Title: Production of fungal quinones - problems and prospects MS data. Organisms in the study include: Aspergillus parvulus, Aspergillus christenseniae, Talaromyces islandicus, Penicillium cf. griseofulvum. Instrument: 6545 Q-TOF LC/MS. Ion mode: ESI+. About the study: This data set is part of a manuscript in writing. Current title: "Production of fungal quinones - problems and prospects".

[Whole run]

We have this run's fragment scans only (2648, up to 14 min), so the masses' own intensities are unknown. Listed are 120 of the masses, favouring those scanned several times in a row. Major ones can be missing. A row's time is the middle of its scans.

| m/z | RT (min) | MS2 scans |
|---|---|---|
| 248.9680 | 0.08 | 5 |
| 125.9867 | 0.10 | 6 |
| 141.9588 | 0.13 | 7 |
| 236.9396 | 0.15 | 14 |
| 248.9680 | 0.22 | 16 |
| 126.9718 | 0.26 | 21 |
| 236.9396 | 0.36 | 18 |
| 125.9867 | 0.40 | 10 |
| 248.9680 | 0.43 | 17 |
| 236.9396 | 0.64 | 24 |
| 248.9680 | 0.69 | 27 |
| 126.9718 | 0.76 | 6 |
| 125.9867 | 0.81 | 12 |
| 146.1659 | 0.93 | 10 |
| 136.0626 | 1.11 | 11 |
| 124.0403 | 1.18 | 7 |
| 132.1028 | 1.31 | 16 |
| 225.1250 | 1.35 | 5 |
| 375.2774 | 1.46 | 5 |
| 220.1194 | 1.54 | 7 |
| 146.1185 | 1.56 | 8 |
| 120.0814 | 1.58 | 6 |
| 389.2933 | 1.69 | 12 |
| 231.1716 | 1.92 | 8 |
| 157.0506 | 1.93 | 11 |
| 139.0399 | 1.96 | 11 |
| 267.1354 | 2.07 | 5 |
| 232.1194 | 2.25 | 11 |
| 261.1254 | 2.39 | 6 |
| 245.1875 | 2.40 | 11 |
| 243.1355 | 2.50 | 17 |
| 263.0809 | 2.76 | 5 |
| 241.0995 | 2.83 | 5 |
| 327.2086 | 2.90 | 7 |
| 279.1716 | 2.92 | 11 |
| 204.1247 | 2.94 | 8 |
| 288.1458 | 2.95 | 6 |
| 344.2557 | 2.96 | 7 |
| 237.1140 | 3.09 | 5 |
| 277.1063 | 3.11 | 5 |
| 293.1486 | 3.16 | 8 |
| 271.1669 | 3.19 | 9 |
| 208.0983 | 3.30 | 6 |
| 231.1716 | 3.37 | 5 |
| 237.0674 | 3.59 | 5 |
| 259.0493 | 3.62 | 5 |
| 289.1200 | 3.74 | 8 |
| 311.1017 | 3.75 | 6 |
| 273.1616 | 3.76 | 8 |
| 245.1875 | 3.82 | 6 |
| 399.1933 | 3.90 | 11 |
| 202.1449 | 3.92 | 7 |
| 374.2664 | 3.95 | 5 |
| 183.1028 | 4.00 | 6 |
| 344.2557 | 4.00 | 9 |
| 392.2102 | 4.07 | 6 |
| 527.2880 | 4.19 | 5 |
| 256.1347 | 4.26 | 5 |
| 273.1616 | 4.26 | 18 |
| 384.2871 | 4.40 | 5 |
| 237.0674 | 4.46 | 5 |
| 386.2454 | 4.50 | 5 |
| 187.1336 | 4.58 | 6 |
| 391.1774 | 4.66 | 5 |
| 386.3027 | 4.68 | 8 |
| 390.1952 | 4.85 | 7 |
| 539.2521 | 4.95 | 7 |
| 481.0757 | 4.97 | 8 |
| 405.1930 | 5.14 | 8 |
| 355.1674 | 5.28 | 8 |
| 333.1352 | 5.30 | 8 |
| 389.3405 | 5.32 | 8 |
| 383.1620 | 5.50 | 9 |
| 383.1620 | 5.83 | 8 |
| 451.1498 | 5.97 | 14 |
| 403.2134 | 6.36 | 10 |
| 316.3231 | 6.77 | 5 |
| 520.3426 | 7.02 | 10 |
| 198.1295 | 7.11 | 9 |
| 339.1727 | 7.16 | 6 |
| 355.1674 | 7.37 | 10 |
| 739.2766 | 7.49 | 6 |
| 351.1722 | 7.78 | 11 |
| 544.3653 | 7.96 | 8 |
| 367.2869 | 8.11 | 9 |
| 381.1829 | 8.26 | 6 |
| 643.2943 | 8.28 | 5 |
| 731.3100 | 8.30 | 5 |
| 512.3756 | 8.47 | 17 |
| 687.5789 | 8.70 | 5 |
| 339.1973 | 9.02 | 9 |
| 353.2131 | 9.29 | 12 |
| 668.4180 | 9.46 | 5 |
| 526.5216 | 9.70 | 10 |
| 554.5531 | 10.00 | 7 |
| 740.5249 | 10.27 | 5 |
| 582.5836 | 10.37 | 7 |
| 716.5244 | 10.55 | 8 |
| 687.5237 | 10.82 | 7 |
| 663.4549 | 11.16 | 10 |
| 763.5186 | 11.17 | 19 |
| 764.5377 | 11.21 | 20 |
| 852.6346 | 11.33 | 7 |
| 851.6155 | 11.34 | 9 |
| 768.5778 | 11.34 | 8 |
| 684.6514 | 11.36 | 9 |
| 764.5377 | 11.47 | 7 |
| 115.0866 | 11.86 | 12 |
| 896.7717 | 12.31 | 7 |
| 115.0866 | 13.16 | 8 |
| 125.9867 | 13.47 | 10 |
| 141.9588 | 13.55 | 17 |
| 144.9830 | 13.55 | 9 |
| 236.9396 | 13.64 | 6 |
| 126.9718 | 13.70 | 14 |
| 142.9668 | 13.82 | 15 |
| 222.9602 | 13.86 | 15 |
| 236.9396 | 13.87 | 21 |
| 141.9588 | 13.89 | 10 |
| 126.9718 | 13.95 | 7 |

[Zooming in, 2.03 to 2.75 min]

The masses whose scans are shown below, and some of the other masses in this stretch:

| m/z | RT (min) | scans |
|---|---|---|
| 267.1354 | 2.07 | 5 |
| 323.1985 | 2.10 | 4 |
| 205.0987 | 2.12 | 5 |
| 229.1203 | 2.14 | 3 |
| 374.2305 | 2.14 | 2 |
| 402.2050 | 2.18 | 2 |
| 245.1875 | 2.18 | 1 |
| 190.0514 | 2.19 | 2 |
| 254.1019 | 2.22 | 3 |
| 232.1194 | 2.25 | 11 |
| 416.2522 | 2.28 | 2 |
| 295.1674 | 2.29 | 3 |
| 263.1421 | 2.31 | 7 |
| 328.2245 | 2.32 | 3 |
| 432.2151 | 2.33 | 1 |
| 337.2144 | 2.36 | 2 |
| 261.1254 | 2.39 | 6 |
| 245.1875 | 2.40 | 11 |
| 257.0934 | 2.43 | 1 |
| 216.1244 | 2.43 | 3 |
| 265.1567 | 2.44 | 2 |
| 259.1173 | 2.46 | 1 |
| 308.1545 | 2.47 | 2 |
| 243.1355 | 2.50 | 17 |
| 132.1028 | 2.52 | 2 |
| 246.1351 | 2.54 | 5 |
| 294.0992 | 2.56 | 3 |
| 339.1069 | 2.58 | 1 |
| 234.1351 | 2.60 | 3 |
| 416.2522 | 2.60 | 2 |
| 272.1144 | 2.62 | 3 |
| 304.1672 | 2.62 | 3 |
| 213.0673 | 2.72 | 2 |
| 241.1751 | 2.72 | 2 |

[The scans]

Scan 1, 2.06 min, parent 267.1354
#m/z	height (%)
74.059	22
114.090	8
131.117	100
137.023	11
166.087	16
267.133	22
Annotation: C13H19N2O4+; most likely C13H18N2O4 as [M+H]+. No structure assigned. Confidence 0.99. Class: Benzene and substituted derivatives.
Candidates for C13H18N2O4 [M+H]+, with the chance of each: CC(=O)NCCCCNC(=O)c1cccc(O)c1O (in silico), p=15%; CC(=O)NCCCCNC(=O)c1ccc(O)cc1O (in silico), p=3%; none of these, p=82%
Peak formulas, by exact mass: 267.133 C13H19N2O4+ (precursor); 166.087 C9H12NO2+ loss of C4H7NO2; 137.023 C7H5O3+ loss of C6H14N2O; 131.117 C6H15N2O+ loss of C7H4O3; 114.090 C6H12NO+ loss of C7H7NO3; 74.059 C3H8NO+ loss of C10H11NO3

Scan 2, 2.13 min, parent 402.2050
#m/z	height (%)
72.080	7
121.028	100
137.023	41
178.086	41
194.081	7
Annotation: Tentative composition C21H28N3O5+. Confidence 0.70. Class: Benzene and substituted derivatives.
Peak formulas, by exact mass: 194.081 C10H12NO3+; 178.086 C10H12NO2+; 137.023 C7H5O3+; 121.028 C7H5O2+; 72.080 C4H10N+

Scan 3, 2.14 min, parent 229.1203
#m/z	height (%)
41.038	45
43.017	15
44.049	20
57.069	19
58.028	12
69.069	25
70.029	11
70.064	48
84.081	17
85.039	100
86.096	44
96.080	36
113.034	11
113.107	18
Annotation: C10H17N2O4+; most likely C10H16N2O4 as [M+H]+. No structure assigned. Confidence 0.96. Class: Carboxylic acids and derivatives.
Candidates for C10H16N2O4 [M+H]+, with the chance of each: CC(C)CC1NC(=O)C(CC(=O)O)NC1=O, p=14%; none of these, p=86%
Peak formulas, by exact mass: 113.107 C6H13N2+ loss of C4H4O4; 113.034 C4H5N2O2+ loss of C6H12O2; 96.080 C6H10N+ loss of C4H7NO4; 86.096 C5H12N+ loss of C5H5NO4; 85.039 C3H5N2O+ loss of C7H12O3; 84.081 C5H10N+ loss of C5H7NO4; 70.064 C4H8N+ loss of C6H9NO4; 70.029 C3H4NO+ loss of C7H13NO3; 69.069 C5H9+ loss of C5H8N2O4; 58.028 C2H4NO+ loss of C8H13NO3; 57.069 C4H9+ loss of C6H8N2O4; 44.049 C2H6N+ loss of C8H11NO4; 43.017 C2H3O+ loss of C8H14N2O3; 41.038 C3H5+ loss of C7H12N2O4

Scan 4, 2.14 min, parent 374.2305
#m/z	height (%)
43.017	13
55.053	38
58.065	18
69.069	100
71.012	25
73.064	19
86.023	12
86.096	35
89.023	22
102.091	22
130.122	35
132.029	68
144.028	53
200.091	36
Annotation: C17H32N3O6+; most likely C17H31N3O6 as [M+H]+. No structure assigned. Confidence 0.95. Class: Carboxylic acids and derivatives.
Peak formulas, by exact mass: 200.091 C9H14NO4+ loss of C8H18N2O2; 144.028 C5H6NO4+; 132.029 C4H6NO4+; 130.122 C7H16NO+; 102.091 C5H12NO+; 89.023 C3H5O3+; 86.096 C5H12N+; 86.023 C3H4NO2+; 73.064 C4H9O+; 71.012 C3H3O2+; 69.069 C5H9+; 58.065 C3H8N+; 55.053 C4H7+; 43.017 C2H3O+

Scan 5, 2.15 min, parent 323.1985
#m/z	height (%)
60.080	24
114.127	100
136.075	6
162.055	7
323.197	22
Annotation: Composition C17H27N2O4+; not identified further. Confidence 0.99. Class: Carboxylic acids and derivatives.
Peak formulas, by exact mass: 323.197 C17H27N2O4+ (precursor); 162.055 C9H8NO2+ loss of C8H19NO2; 136.075 C8H10NO+ loss of C9H17NO3; 114.127 C7H16N+; 60.080 C3H10N+

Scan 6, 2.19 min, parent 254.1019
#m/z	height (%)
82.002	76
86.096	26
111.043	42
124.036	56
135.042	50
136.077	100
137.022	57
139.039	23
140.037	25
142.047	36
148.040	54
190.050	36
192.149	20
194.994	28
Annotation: C10H17NNaO5+; most likely C10H17NO5 as [M+Na]+. No structure assigned. Another ion of the same compound would help confirm this. Confidence 0.87.
Peak formulas, by exact mass: 142.047 C4H9NNaO3+ loss of C6H8O2; 139.039 C7H7O3+; 137.022 C7H5O3+; 135.042 C6H8NaO2+ loss of C4H9NO3; 124.036 C4H7NNaO2+ loss of C6H10O3; 111.043 C6H7O2+ loss of C4H10NNaO3; 86.096 C5H12N+ loss of C5H5NaO5

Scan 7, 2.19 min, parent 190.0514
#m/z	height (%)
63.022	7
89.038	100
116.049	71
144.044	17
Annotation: Level 2: Kynurenic acid | C10H7NO3 | [M+H]+ | O=C(O)c1cc(=O)c2ccccc2[nH]1 A positional isomer or stereoisomer could give the same spectrum. Class: Organoheterocyclic compounds > Quinolines and derivatives.
Peak formulas, by exact mass: 144.044 C9H6NO+ loss of CH2O2; 116.049 C8H6N+ loss of C2H2O3; 89.038 C7H5+ loss of C3H3NO3; 63.022 C5H3+ loss of C5H5NO3

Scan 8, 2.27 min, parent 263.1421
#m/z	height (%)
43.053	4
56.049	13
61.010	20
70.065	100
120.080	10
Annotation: C11H23N2O3S+; most likely C11H22N2O3S as [M+H]+. No structure assigned. Confidence 0.95. Class: Carboxylic acids and derivatives.
Candidates for C11H22N2O3S [M+H]+, with the chance of each: methionylisoleucine, CCC(C)C(NC(=O)C(N)CCSC)C(=O)O, p=42%; none of these, p=58%
Peak formulas, by exact mass: 120.080 C8H10N+; 70.065 C4H8N+ loss of C7H15NO3S; 61.010 C2H5S+; 56.049 C3H6N+; 43.053 C3H7+

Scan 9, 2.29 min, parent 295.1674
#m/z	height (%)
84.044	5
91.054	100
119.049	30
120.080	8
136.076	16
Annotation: Likely H-Tyr-Leu-OH, CC(C)CC(NC(=O)C(N)Cc1ccc(O)cc1)C(=O)O or a close isomer (C15H22N2O4, [M+H]+). Confidence 0.84. Class: Carboxylic acids and derivatives.
Candidates for C15H22N2O4 [M+H]+, with the chance of each: H-Tyr-Leu-OH, CC(C)CC(NC(=O)C(N)Cc1ccc(O)cc1)C(=O)O, p=37%; none of these, p=63%
Peak formulas, by exact mass: 136.076 C8H10NO+ loss of C7H13NO3; 120.080 C8H10N+ loss of C7H13NO4; 119.049 C8H7O+ loss of C7H16N2O3; 91.054 C7H7+; 84.044 C4H6NO+

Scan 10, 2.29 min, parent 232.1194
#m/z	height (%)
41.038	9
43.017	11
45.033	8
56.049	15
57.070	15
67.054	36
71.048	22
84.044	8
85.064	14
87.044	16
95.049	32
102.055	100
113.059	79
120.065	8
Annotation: Comes out with scan 6, and together they fit one molecule, C10H17NO5, as [M+Na]+ there and [M+H]+ here. So this ion is probably C10H18NO5+.
Candidates for C10H17NO5 [M+H]+, with the chance of each: CC(=CC(=O)N(O)CCCC(=O)O)CCO (in silico), p=18%; none of these, p=82%
Peak formulas, by exact mass: 120.065 C4H10NO3+ loss of C6H8O2; 113.059 C6H9O2+ loss of C4H9NO3; 102.055 C4H8NO2+ loss of C6H10O3; 95.049 C6H7O+ loss of C4H11NO4; 87.044 C4H7O2+ loss of C6H11NO3; 85.064 C5H9O+ loss of C5H9NO4; 84.044 C4H6NO+ loss of C6H12O4; 71.048 C4H7O+ loss of C6H11NO4; 67.054 C5H7+ loss of C5H11NO5; 57.070 C4H9+ loss of C6H9NO5; 56.049 C3H6N+ loss of C7H12O5; 45.033 C2H5O+ loss of C8H13NO4; 43.017 C2H3O+ loss of C8H15NO4; 41.038 C3H5+ loss of C7H13NO5

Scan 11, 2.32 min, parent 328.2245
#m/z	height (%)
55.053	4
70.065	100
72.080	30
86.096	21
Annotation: C16H30N3O4+; most likely C16H29N3O4 as [M+H]+. No structure assigned. A better scan would help confirm this. Confidence 0.88.
Candidates for C16H29N3O4 [M+H]+, with the chance of each: Leu-Pro-Val, CC(C)CC(N)C(=O)N1CCCC1C(=O)NC(C(=O)O)C(C)C, p=22%; Ile-Pro-Val, CCC(C)C(N)C(=O)N1CCCC1C(=O)NC(C(=O)O)C(C)C, p=18%; none of these, p=60%
Peak formulas, by exact mass: 86.096 C5H12N+; 72.080 C4H10N+; 70.065 C4H8N+; 55.053 C4H7+

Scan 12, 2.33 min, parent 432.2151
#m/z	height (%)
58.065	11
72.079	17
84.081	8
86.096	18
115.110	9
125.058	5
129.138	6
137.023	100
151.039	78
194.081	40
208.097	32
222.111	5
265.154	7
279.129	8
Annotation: C22H30N3O6+; most likely C22H29N3O6 as [M+H]+. No structure assigned. Confidence 0.93. Class: Benzene and substituted derivatives.
Candidates for C22H29N3O6 [M+H]+, with the chance of each: COc1ccc(O)c(C(=O)NCCCNCCCCNC(=O)c2cc(O)ccc2O)c1 (in silico), p=5%; COc1cccc(C(=O)NCCCCNCCCNC(=O)c2cccc(O)c2O)c1O (in silico), p=4%; COc1cccc(C(=O)NCCCNCCCCNC(=O)c2cccc(O)c2O)c1O (in silico), p=3%; none of these, p=88%
Peak formulas, by exact mass: 265.154 C14H21N2O3+ loss of C8H9NO3; 222.111 C12H16NO3+; 208.097 C11H14NO3+; 194.081 C10H12NO3+; 151.039 C8H7O3+; 137.023 C7H5O3+; 129.138 C7H17N2+; 86.096 C5H12N+; 84.081 C5H10N+; 58.065 C3H8N+

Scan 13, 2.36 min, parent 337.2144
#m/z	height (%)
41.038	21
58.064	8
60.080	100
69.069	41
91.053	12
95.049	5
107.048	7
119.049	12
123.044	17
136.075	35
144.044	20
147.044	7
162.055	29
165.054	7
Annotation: Tentative composition C18H29N2O4+. Confidence 0.66.
Peak formulas, by exact mass: 165.054 C9H9O3+ loss of C9H20N2O; 162.055 C9H8NO2+ loss of C9H21NO2; 147.044 C9H7O2+ loss of C9H22N2O2; 144.044 C9H6NO+; 136.075 C8H10NO+; 123.044 C7H7O2+; 119.049 C8H7O+; 107.048 C7H7O+; 95.049 C6H7O+; 91.053 C7H7+; 69.069 C5H9+; 60.080 C3H10N+; 58.064 C3H8N+; 41.038 C3H5+

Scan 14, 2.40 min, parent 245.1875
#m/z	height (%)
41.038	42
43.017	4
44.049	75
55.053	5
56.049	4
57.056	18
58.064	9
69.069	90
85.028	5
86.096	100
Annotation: C12H25N2O3+; most likely C12H24N2O3 as [M+H]+. No structure assigned. Confidence 0.99. Class: Carboxylic acids and derivatives.
Peak formulas, by exact mass: 86.096 C5H12N+ loss of C7H13NO3; 85.028 C4H5O2+ loss of C8H20N2O; 69.069 C5H9+ loss of C7H16N2O3; 58.064 C3H8N+ loss of C9H17NO3; 56.049 C3H6N+ loss of C9H19NO3; 55.053 C4H7+ loss of C8H18N2O3; 44.049 C2H6N+; 43.017 C2H3O+; 41.038 C3H5+

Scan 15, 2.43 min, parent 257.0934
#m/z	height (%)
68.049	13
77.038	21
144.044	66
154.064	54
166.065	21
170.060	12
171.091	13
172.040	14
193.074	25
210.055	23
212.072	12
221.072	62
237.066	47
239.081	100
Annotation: C14H13N2O3+; most likely C14H12N2O3 as [M+H]+. No structure assigned. Confidence 0.96.
Candidates for C14H12N2O3 [M+H]+, with the chance of each: O=C1c2c([nH]c3ccccc3c2=O)C2(O)CCCN12, p=24%; none of these, p=76%
Peak formulas, by exact mass: 239.081 C14H11N2O2+ loss of H2O; 221.072 C14H9N2O+ loss of 2 H2O; 210.055 C13H8NO2+ loss of CH5NO; 193.074 C10H11NO3+•; 171.091 C11H11N2+ loss of C3H2O3; 170.060 C11H8NO+ loss of C3H5NO2; 166.065 C12H8N+ loss of C2H5NO3; 154.064 C11H8N+ loss of C3H5NO3; 144.044 C9H6NO+ loss of C5H7NO2; 77.038 C6H5+ loss of C8H8N2O3; 68.049 C4H6N+ loss of C10H7NO3

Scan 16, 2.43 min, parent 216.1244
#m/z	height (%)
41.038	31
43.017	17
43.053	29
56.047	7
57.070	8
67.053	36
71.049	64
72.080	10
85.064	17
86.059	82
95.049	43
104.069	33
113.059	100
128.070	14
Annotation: C10H18NO4+; most likely C10H17NO4 as [M+H]+. No structure assigned. Confidence 0.90. Class: Carboxylic acids and derivatives.
Candidates for C10H17NO4 [M+H]+, with the chance of each: Fuscoatramide, CC(=CC(=O)NCCCC(=O)O)CCO, p=22%; CC(=O)CCCC(=O)NCCCC(=O)O (in silico), p=5%; none of these, p=73%
Peak formulas, by exact mass: 128.070 C6H10NO2+ loss of C4H8O2; 113.059 C6H9O2+ loss of C4H9NO2; 104.069 C4H10NO2+ loss of C6H8O2; 95.049 C6H7O+ loss of C4H11NO3; 86.059 C4H8NO+ loss of C6H10O3; 85.064 C5H9O+ loss of C5H9NO3; 72.080 C4H10N+ loss of C6H8O4; 71.049 C4H7O+ loss of C6H11NO3; 67.053 C5H7+ loss of C5H11NO4; 57.070 C4H9+ loss of C6H9NO4; 43.053 C3H7+ loss of C7H11NO4; 43.017 C2H3O+ loss of C8H15NO3; 41.038 C3H5+ loss of C7H13NO4

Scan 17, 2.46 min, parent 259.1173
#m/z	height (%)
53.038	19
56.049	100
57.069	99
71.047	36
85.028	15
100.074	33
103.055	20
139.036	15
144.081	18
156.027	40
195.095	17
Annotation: By mass alone: 85.028 C4H5O2+, 57.069 C4H9+, 56.049 C3H6N+, 53.038 C4H5+.

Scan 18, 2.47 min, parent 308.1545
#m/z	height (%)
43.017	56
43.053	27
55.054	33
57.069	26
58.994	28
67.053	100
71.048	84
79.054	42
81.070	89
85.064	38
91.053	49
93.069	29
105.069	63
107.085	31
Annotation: C13H26NO5S+; most likely C13H25NO5S as [M+H]+. No structure assigned. Confidence 0.97. Class: Carboxylic acids and derivatives.
Peak formulas, by exact mass: 107.085 C8H11+; 105.069 C8H9+; 93.069 C7H9+; 91.053 C7H7+; 85.064 C5H9O+; 81.070 C6H9+; 79.054 C6H7+; 71.048 C4H7O+; 67.053 C5H7+; 58.994 C2H3S+; 57.069 C4H9+; 55.054 C4H7+; 43.053 C3H7+; 43.017 C2H3O+

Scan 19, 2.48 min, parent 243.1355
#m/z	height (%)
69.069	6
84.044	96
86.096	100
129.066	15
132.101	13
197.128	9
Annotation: Composition C11H19N2O4+; not identified further. Confidence 1.00. Class: Carboxylic acids and derivatives.
Peak formulas, by exact mass: 197.128 C10H17N2O2+ loss of CH2O2; 132.101 C6H14NO2+ loss of C5H5NO2; 129.066 C5H9N2O2+ loss of C6H10O2; 86.096 C5H12N+ loss of C6H7NO4; 84.044 C4H6NO+ loss of C7H13NO3; 69.069 C5H9+ loss of C6H10N2O4

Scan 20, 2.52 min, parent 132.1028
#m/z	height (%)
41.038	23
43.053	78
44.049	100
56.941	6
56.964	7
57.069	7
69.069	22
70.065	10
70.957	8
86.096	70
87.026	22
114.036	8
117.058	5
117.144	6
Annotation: [M+H]+ of C6H13NO2; a weak lead is Isoleucine, CCC(C)C(N)C(=O)O or something close to it. Confidence 0.64. Class: Carboxylic acids and derivatives.
Peak formulas, by exact mass: 86.096 C5H12N+ loss of CH2O2; 70.065 C4H8N+ loss of C2H6O2; 69.069 C5H9+ loss of CH5NO2; 57.069 C4H9+ loss of C2H5NO2; 44.049 C2H6N+ loss of C4H8O2; 43.053 C3H7+ loss of C3H7NO2; 41.038 C3H5+ loss of C3H9NO2

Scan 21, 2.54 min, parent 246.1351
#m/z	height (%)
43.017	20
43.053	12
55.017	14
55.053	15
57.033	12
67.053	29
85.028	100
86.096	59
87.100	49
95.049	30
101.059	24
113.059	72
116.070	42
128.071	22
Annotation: acylcarnitine; CAR 4:1;O; C11H19NO5; [M+H]+.
Peak formulas, by exact mass: 128.071 C6H10NO2+ loss of C5H10O3; 116.070 C5H10NO2+ loss of C6H10O3; 113.059 C6H9O2+ loss of C5H11NO3; 101.059 C5H9O2+ loss of C6H11NO3; 95.049 C6H7O+ loss of C5H13NO4; 86.096 C5H12N+ loss of C6H8O5; 85.028 C4H5O2+ loss of C7H15NO3; 67.053 C5H7+ loss of C6H13NO5; 57.033 C3H5O+ loss of C8H15NO4; 55.053 C4H7+ loss of C7H13NO5; 55.017 C3H3O+ loss of C8H17NO4; 43.053 C3H7+; 43.017 C2H3O+

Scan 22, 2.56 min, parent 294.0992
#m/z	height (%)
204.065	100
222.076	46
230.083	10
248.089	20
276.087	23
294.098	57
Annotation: Composition C14H16NO6+; not identified further. Confidence 0.98.
Peak formulas, by exact mass: 294.098 C14H16NO6+ (precursor); 276.087 C14H14NO5+ loss of H2O; 248.089 C13H14NO4+ loss of CH2O2; 222.076 C11H12NO4+ loss of C3H4O2; 204.065 C11H10NO3+ loss of C3H6O3

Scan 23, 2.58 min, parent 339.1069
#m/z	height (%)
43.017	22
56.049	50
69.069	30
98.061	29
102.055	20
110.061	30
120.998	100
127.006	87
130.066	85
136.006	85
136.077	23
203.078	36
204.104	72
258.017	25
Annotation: Tentative composition C14H20NaO8+. Another ion of the same compound would help confirm this. Some main peaks are unassigned, so the spectrum may be mixed.

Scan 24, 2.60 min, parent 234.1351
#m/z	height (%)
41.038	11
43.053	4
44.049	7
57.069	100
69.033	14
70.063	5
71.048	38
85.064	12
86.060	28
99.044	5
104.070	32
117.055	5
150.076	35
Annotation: C10H20NO5+; most likely C10H19NO5 as [M+H]+. No structure assigned. Confidence 0.94.
Peak formulas, by exact mass: 150.076 C5H12NO4+ loss of C5H8O; 117.055 C5H9O3+ loss of C5H11NO2; 104.070 C4H10NO2+ loss of C6H10O3; 99.044 C5H7O2+ loss of C5H13NO3; 86.060 C4H8NO+ loss of C6H12O4; 85.064 C5H9O+ loss of C5H11NO4; 71.048 C4H7O+ loss of C6H13NO4; 69.033 C4H5O+ loss of C6H15NO4; 57.069 C4H9+ loss of C6H11NO5; 44.049 C2H6N+ loss of C8H14O5; 43.053 C3H7+ loss of C7H13NO5; 41.038 C3H5+ loss of C7H15NO5

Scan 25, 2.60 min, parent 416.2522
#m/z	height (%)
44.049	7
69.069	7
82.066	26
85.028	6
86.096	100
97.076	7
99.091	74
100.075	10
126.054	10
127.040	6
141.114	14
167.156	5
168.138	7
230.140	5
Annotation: By mass alone: 99.091 C5H11N2+, 97.076 C5H9N2+, 86.096 C5H12N+, 85.028 C4H5O2+, 82.066 C5H8N+, 69.069 C5H9+, 44.049 C2H6N+. Formula candidates: C18H34N5O6+, score 0.26.

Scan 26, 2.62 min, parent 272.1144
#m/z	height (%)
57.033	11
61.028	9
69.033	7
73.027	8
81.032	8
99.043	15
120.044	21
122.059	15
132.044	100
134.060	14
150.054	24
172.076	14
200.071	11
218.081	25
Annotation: [M+H]+ of C12H17NO6, probably O=C(O)c1ccccc1NCC(O)C(O)C(O)CO. Confidence 0.72. Class: Benzene and substituted derivatives.
Candidates for C12H17NO6 [M+H]+, with the chance of each: O=C(O)c1ccccc1NCC(O)C(O)C(O)CO, p=72%; none of these, p=28%
Peak formulas, by exact mass: 218.081 C12H12NO3+ loss of 3 H2O; 200.071 C12H10NO2+; 172.076 C11H10NO+; 150.054 C8H8NO2+ (piece *CNc1ccccc1C(=O)O); 134.060 C8H8NO+ loss of C4H10O5; 132.044 C8H6NO+; 122.059 C7H8NO+ loss of C5H10O5; 120.044 C7H6NO+ loss of C5H12O5; 99.043 C5H7O2+ loss of C7H11NO4; 81.032 C5H5O+ loss of C7H13NO5; 73.027 C3H5O2+ loss of C9H13NO4; 69.033 C4H5O+; 61.028 C2H5O2+; 57.033 C3H5O+

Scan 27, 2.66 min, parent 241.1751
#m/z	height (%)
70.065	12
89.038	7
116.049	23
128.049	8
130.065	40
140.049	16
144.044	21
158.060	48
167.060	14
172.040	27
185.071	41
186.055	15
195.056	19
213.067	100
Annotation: No confident match or formula.

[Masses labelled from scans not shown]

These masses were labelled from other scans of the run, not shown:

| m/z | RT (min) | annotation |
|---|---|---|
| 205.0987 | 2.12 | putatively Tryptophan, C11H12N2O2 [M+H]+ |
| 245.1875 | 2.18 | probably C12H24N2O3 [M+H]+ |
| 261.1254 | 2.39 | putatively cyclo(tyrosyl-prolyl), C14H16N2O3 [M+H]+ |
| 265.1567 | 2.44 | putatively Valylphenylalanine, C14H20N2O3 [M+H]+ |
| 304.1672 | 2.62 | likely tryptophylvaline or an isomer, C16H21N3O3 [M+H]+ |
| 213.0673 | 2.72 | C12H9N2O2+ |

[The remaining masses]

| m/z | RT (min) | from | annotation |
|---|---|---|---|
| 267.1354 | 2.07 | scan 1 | probably C13H18N2O4 [M+H]+ |
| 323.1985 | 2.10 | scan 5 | C17H27N2O4+ |
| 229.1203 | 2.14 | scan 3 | probably C10H16N2O4 [M+H]+ |
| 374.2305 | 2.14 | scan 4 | probably C17H31N3O6 [M+H]+ |
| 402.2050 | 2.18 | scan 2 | tentatively C21H28N3O5+ |
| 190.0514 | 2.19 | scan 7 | putatively Kynurenic acid, C10H7NO3 [M+H]+ |
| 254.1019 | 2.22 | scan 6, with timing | probably [M+Na]+ of the molecule that gives 232.1194 (C10H17NO5) |
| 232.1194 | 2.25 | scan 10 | probably C10H17NO5 [M+H]+ |
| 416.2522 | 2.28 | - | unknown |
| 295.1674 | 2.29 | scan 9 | likely H-Tyr-Leu-OH or an isomer, C15H22N2O4 [M+H]+ |
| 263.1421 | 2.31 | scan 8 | probably C11H22N2O3S [M+H]+ |
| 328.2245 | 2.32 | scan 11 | probably C16H29N3O4 [M+H]+ |
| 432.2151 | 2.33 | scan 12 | probably C22H29N3O6 [M+H]+ |
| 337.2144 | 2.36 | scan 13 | tentatively C18H29N2O4+ |
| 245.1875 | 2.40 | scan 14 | probably C12H24N2O3 [M+H]+ |
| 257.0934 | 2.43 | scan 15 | probably C14H12N2O3 [M+H]+ |
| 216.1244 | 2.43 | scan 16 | probably C10H17NO4 [M+H]+ |
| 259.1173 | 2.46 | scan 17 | unknown |
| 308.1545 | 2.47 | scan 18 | probably C13H25NO5S [M+H]+ |
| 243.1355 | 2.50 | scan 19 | C11H19N2O4+ |
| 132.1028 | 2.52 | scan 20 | tentatively Isoleucine or an isomer, C6H13NO2 [M+H]+ |
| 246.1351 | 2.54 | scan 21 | CAR 4:1;O, C11H19NO5 [M+H]+ |
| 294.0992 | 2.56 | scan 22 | C14H16NO6+ |
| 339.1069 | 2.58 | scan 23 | tentatively C14H20NaO8+ (the spectrum may be mixed) |
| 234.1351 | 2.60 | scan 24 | probably C10H19NO5 [M+H]+ |
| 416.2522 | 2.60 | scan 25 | unknown |
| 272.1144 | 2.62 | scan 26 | likely O=C(O)c1ccccc1NCC(O)C(O)C(O)CO, C12H17NO6 [M+H]+ |
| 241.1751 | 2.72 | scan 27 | unknown |

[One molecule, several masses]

- At 2.25 min, 2 masses probably come from one molecule, C10H17NO5: 232.1194 [M+H]+ and 254.1019 [M+Na]+.